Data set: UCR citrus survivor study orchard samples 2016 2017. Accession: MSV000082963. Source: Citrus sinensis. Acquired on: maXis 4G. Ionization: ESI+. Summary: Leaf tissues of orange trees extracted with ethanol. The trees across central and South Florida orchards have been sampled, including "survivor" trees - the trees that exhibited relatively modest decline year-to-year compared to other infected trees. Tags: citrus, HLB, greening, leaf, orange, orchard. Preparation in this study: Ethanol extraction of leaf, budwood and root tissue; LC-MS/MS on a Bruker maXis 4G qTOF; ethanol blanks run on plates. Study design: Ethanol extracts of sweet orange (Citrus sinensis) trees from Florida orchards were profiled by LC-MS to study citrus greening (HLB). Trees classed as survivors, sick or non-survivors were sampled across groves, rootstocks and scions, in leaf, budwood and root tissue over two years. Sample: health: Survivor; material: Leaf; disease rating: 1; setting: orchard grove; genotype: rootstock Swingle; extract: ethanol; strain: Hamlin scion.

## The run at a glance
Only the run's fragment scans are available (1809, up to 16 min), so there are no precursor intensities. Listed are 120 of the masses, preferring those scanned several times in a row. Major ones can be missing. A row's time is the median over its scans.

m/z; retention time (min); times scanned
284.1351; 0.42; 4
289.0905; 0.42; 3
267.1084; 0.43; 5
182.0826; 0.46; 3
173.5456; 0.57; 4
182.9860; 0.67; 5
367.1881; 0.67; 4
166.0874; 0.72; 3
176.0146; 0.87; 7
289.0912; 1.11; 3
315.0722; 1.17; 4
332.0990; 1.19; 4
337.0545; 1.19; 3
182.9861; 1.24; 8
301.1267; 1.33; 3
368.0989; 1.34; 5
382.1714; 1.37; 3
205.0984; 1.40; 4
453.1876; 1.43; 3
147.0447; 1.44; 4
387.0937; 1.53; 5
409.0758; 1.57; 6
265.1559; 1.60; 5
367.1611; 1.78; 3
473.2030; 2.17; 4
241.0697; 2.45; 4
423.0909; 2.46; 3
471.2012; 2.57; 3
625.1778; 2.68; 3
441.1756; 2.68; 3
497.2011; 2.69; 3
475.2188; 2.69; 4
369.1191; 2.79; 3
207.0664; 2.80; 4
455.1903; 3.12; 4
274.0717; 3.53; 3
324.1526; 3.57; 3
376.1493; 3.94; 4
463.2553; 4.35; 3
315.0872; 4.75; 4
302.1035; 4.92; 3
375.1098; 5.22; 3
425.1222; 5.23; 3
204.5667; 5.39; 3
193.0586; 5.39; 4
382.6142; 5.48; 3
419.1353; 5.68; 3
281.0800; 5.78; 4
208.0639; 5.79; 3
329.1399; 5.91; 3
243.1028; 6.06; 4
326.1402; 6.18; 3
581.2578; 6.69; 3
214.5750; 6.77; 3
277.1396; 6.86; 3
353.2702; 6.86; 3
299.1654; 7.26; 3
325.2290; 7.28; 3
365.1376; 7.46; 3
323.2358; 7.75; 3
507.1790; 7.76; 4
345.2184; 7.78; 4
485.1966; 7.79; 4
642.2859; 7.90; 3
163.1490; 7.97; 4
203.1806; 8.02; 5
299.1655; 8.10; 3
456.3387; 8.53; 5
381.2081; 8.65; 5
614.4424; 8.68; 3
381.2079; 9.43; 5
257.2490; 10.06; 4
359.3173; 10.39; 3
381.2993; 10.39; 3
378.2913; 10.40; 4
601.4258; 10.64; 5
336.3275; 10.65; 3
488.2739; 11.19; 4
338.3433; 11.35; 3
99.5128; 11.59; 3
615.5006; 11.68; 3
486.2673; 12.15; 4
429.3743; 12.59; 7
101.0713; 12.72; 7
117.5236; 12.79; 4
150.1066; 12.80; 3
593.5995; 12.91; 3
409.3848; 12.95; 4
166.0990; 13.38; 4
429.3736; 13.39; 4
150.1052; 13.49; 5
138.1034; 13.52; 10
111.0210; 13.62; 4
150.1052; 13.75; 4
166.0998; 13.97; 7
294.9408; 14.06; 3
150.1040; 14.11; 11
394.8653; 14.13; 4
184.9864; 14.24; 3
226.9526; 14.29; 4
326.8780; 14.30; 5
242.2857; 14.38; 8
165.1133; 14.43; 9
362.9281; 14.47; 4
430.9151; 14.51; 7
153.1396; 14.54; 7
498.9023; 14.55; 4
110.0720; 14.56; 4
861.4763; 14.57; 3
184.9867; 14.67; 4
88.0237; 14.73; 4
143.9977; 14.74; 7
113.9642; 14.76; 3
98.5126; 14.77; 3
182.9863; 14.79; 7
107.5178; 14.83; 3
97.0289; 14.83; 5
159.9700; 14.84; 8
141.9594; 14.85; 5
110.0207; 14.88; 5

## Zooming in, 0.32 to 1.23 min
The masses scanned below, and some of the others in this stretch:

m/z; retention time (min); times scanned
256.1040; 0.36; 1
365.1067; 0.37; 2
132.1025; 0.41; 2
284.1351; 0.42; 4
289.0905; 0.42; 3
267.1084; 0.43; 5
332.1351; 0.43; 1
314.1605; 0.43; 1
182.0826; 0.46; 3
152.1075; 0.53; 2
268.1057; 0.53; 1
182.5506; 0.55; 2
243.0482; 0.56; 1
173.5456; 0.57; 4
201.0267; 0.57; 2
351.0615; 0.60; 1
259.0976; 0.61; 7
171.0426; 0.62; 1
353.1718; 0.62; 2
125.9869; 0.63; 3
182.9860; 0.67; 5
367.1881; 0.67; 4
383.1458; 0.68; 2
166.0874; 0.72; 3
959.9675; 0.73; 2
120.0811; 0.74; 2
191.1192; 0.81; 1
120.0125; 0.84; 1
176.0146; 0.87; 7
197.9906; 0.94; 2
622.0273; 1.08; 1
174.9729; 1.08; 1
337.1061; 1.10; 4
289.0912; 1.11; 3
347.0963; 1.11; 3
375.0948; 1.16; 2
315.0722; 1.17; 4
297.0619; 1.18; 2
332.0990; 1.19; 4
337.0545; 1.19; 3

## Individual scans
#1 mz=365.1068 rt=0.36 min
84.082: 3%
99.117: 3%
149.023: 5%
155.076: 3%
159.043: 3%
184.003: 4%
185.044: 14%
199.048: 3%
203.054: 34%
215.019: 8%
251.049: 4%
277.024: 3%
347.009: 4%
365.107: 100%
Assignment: Tentative composition C12H22NaO11+. This scan alone may not settle the call. (p = 0.85).
Peak formulas, by exact mass:
  m/z 365.107 C12H22NaO11+ (precursor)
  m/z 185.044 C8H9O5+
  m/z 159.043 C10H7O2+
  m/z 149.023 C8H5O3+
  m/z 99.117 C7H15+

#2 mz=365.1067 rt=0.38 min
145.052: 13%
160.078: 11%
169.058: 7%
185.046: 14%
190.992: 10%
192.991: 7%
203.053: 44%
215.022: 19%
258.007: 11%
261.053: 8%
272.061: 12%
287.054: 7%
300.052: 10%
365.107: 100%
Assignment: Tentative composition C12H22NaO11+. This scan alone may not settle the call.

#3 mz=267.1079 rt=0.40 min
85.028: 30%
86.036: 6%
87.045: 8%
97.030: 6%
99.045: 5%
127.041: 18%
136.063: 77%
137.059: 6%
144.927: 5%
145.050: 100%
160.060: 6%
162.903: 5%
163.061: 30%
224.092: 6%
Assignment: Tentative composition C10H19O8+. (p = 0.57).
Peak formulas, by exact mass:
  m/z 163.061 C6H11O5+
  m/z 145.050 C6H9O4+
  m/z 137.059 C8H9O2+
  m/z 99.045 C5H7O2+
  m/z 87.045 C4H7O2+
  m/z 85.028 C4H5O2+

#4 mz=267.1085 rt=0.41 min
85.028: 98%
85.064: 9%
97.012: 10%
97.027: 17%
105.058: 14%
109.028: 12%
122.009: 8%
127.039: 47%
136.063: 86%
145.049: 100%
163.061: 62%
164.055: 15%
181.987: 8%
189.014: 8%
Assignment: Tentative composition C10H19O8+. (p = 0.57).
Peak formulas, by exact mass:
  m/z 163.061 C6H11O5+
  m/z 145.049 C6H9O4+
  m/z 127.039 C6H7O3+
  m/z 109.028 C6H5O2+
  m/z 97.027 C5H5O2+
  m/z 85.064 C5H9O+
  m/z 85.028 C4H5O2+

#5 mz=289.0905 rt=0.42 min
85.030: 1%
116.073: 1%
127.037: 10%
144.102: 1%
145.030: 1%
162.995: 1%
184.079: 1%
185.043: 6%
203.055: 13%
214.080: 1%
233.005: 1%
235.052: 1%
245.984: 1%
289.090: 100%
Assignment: Ion formula C12H17O8+; adduct and structure open. This scan alone may not settle the call. (p = 0.96).
Peak formulas, by exact mass:
  m/z 289.090 C12H17O8+ (precursor)
  m/z 203.055 C8H11O6+ (loss of C4H6O2)
  m/z 185.043 C8H9O5+
  m/z 85.030 C4H5O2+

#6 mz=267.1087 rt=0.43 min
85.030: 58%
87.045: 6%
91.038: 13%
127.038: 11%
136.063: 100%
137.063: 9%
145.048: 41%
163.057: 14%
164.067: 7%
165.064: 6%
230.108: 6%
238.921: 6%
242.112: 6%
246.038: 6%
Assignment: Tentative composition C10H19O8+. This scan alone may not settle the call.

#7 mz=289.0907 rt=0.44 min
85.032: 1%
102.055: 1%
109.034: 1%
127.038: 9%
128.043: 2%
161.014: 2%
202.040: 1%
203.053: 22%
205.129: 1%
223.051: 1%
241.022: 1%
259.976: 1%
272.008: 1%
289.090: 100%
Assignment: Ion formula C12H17O8+; adduct and structure open. This scan alone may not settle the call. (p = 0.90).
Peak formulas, by exact mass:
  m/z 289.090 C12H17O8+ (precursor)
  m/z 203.053 C8H11O6+ (loss of C4H6O2)
  m/z 127.038 C6H7O3+

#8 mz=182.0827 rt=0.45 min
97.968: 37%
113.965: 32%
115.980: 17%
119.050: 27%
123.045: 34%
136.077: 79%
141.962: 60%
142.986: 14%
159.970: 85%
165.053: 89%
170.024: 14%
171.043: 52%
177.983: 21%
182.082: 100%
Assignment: [M+H]+ of C9H11NO3, probably Tyrosine, NC(Cc1ccc(O)cc1)C(=O)O. Some main peaks are unassigned, so the spectrum may be mixed.

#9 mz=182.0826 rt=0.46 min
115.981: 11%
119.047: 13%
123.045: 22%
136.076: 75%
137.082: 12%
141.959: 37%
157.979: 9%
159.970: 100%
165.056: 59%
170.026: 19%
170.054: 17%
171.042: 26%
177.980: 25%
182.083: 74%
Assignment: Precursor loses NH3 to 165.056, CH2O2 to 136.076.

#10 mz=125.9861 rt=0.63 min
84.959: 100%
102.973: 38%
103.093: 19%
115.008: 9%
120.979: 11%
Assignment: Likely calcium adduct ion: CaC3H4NO2+. (p = 0.89)

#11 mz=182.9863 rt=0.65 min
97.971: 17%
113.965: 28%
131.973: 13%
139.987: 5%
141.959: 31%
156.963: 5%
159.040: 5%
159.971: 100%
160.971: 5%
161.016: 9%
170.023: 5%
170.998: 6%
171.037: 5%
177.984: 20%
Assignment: Likely inorganic or metal-containing ion. (p = 0.80)

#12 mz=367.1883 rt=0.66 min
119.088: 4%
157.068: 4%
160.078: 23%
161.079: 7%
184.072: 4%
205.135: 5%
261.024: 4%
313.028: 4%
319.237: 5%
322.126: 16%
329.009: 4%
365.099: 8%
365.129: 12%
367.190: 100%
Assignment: Ion formula C18H27N2O6+; adduct and structure open. This scan alone may not settle the call.

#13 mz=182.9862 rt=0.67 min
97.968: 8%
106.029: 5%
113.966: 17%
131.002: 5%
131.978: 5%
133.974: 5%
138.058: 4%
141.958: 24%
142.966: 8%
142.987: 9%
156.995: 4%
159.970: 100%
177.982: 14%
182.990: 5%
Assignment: Likely inorganic or metal-containing ion. (p = 0.80)

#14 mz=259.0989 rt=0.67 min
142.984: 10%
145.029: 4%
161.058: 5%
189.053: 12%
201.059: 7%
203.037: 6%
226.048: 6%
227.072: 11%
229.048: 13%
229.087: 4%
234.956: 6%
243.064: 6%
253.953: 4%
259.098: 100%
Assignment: Ion formula C15H15O4+; adduct and structure open. This scan alone may not settle the call.

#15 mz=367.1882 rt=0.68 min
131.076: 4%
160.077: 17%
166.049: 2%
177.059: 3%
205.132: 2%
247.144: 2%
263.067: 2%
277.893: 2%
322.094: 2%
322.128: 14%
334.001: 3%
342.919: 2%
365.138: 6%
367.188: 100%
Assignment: Ion formula C18H27N2O6+; adduct and structure open. This scan alone may not settle the call.

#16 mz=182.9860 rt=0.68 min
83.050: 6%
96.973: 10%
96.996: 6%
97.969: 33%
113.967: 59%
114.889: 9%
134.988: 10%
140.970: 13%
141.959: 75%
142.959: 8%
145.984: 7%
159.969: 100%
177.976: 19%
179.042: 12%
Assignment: Likely inorganic or metal-containing ion. (p = 0.80)

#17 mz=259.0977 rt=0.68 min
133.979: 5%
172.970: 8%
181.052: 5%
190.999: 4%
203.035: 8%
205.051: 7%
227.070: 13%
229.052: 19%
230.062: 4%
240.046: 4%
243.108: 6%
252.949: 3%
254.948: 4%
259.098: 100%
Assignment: Ion formula C15H15O4+; adduct and structure open. This scan alone may not settle the call.

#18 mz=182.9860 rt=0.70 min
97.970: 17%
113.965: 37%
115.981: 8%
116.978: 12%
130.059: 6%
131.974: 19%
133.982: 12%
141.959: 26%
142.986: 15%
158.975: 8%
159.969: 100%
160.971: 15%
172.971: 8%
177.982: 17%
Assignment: Likely inorganic or metal-containing ion. (p = 0.80)

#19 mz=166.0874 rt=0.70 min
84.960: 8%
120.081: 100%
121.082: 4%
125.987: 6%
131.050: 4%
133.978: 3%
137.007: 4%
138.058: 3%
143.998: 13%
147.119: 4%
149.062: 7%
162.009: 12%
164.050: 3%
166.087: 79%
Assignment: [M+H]+ of C9H11NO2, probably Phenylalanine, NC(Cc1ccccc1)C(=O)O. (p = 0.84). Class: Carboxylic acids and derivatives. This scan alone may not settle the call.
Peak formulas, by exact mass:
  m/z 166.087 C9H12NO2+ (precursor)
  m/z 131.050 C9H7O+ (loss of H2O + NH3)
  m/z 120.081 C8H10N+ phenylalanine immonium
Ranked candidates for C9H11NO2 [M+H]+:
  84% Phenylalanine, NC(Cc1ccccc1)C(=O)O
  16% none of these

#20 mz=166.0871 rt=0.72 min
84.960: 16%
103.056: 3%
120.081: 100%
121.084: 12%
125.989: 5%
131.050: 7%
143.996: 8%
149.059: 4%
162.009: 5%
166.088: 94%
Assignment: Precursor loses CH2O2 to 120.081. Candidate ion formulas, none certain: C9H12NO2+ 0.65. Top candidate: [M+H]+ of C9H11NO2. Under C9H12NO2+: peaks explained: 149.059 C9H9O2+, 131.050 C9H7O+, 120.081 C8H10N+. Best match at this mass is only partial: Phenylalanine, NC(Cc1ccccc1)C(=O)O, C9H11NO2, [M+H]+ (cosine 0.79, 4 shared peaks).

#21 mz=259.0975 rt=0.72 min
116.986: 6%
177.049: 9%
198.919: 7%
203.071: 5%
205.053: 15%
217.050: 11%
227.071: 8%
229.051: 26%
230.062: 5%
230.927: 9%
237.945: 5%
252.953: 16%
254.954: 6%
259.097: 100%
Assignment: Ion formula C15H15O4+; adduct and structure open. This scan alone may not settle the call.

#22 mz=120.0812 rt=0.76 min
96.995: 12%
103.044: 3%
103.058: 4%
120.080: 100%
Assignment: Tentative composition C8H10N+. This scan alone may not settle the call.

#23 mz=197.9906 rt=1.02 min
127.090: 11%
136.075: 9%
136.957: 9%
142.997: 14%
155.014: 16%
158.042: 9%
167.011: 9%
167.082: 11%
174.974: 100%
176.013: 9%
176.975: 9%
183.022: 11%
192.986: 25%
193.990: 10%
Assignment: Likely inorganic or metal-containing ion. This scan alone may not settle the call. (p = 0.74)

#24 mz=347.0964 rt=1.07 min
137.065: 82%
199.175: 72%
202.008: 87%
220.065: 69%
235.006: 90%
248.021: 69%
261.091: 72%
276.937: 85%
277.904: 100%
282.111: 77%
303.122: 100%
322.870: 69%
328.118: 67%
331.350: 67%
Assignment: Tentative composition C12H20NaO10+. This scan alone may not settle the call. Some main peaks are unassigned, so the spectrum may be mixed.

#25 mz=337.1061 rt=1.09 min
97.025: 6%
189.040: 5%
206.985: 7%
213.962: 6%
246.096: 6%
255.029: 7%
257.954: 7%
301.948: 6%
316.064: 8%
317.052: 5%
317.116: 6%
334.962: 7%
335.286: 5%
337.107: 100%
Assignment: Tentative composition C18H18NaO5+. This scan alone may not settle the call.

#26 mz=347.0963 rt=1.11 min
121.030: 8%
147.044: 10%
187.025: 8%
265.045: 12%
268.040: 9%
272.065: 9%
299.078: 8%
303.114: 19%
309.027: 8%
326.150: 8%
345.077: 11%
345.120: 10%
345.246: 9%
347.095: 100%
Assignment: Tentative composition C12H20NaO10+. This scan alone may not settle the call.

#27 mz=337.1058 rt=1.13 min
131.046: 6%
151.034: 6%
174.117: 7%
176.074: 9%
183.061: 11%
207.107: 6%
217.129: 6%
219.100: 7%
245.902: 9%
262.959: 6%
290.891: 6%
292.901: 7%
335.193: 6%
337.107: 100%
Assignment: Tentative composition C18H18NaO5+. This scan alone may not settle the call.

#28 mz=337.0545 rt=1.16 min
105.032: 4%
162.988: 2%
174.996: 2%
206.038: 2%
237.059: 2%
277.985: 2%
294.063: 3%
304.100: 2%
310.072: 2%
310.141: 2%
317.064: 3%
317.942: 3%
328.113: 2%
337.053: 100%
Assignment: Ion formula C13H14NaO9+; adduct and structure open. Another ion of the same compound would help confirm this.

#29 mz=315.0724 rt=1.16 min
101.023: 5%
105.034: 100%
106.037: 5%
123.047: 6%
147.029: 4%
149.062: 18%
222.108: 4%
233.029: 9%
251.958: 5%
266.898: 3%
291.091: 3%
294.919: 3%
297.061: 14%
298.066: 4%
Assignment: Tentative composition C13H15O9+. (p = 0.50).
Peak formulas, by exact mass:
  m/z 297.061 C13H13O8+ (loss of H2O)
  m/z 233.029 C8H9O8+ (loss of C5H6O)
  m/z 147.029 C5H7O5+
  m/z 105.034 C7H5O+
  m/z 101.023 C4H5O3+
Ranked candidates for C13H14O9 [M+H]+:
  48% 2-benzoyloxy-3,4,5-trihydroxyhexanedioic acid, O=C(OC(C(=O)O)C(O)C(O)C(O)C(=O)O)c1ccccc1
  52% none of these

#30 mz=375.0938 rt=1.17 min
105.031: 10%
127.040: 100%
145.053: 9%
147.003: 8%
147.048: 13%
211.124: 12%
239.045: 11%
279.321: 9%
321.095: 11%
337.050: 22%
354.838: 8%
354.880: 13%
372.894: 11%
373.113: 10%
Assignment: Ion formula C15H19O11+; adduct and structure open. This scan alone may not settle the call.

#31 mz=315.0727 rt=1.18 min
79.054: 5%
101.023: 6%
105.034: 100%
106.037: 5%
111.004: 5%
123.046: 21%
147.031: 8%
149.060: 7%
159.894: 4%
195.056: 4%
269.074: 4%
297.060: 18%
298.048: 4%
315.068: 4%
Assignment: Likely formula C14H10N4O5 ([M+H]+, ion C14H11N4O5+). This scan alone may not settle the call. (p = 0.71).
Peak formulas, by exact mass:
  m/z 315.068 C14H11N4O5+ (precursor)
  m/z 297.060 C14H9N4O4+ (loss of H2O)
  m/z 105.034 C7H5O+
  m/z 101.023 C4H5O3+
  m/z 79.054 C6H7+

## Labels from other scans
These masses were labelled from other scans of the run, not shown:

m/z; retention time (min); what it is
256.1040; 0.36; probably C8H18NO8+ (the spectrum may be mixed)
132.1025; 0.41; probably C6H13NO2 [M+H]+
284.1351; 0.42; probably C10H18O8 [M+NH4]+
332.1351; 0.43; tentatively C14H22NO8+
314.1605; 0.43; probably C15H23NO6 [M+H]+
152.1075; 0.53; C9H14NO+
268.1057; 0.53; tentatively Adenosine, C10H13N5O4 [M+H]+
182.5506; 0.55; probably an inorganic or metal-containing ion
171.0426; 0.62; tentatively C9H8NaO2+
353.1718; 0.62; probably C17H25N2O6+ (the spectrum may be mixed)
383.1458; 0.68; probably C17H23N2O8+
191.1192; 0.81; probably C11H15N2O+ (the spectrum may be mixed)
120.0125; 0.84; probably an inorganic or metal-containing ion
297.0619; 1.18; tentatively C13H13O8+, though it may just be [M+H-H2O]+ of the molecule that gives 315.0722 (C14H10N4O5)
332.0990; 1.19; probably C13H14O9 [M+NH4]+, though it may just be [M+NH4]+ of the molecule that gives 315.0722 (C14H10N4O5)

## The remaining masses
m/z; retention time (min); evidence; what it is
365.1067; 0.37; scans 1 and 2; tentatively C12H22NaO11+
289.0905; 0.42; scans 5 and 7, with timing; probably C12H17O8+, though it may just be [M+Na]+ of the molecule that gives 284.1351 (C10H18O8)
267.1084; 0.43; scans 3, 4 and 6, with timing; probably [M+H]+ of the molecule that gives 284.1351 (C10H18O8)
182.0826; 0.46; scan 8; likely Tyrosine, C9H11NO3 [M+H]+ (the spectrum may be mixed)
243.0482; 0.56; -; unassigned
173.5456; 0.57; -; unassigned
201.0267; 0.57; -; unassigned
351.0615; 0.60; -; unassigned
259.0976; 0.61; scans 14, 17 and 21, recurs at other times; probably C15H15O4+ (perhaps background, or a peak's tail)
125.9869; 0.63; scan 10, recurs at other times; probably a calcium adduct ion (perhaps background, or a peak's tail)
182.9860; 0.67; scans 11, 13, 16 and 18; probably an inorganic or metal-containing ion
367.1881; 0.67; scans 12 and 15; probably C18H27N2O6+
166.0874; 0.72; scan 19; likely Phenylalanine, C9H11NO2 [M+H]+
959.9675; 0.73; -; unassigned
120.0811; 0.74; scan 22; tentatively C8H10N+
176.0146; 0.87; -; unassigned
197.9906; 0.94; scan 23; probably an inorganic or metal-containing ion
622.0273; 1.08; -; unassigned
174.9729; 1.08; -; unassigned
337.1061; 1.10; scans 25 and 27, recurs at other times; tentatively C18H18NaO5+ (perhaps background, or a peak's tail)
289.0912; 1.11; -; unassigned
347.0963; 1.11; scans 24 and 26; tentatively C12H20NaO10+ (the spectrum may be mixed)
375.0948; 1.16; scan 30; probably C15H19O11+
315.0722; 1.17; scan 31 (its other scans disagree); probably C14H10N4O5 [M+H]+
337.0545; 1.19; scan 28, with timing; probably C13H14NaO9+, though it may just be [M+Na]+ of the molecule that gives 315.0722 (C14H10N4O5)

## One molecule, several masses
- At 0.42 min, 2 masses probably come from one molecule, C10H18O8: 284.1351 [M+NH4]+ and 267.1084 [M+H]+.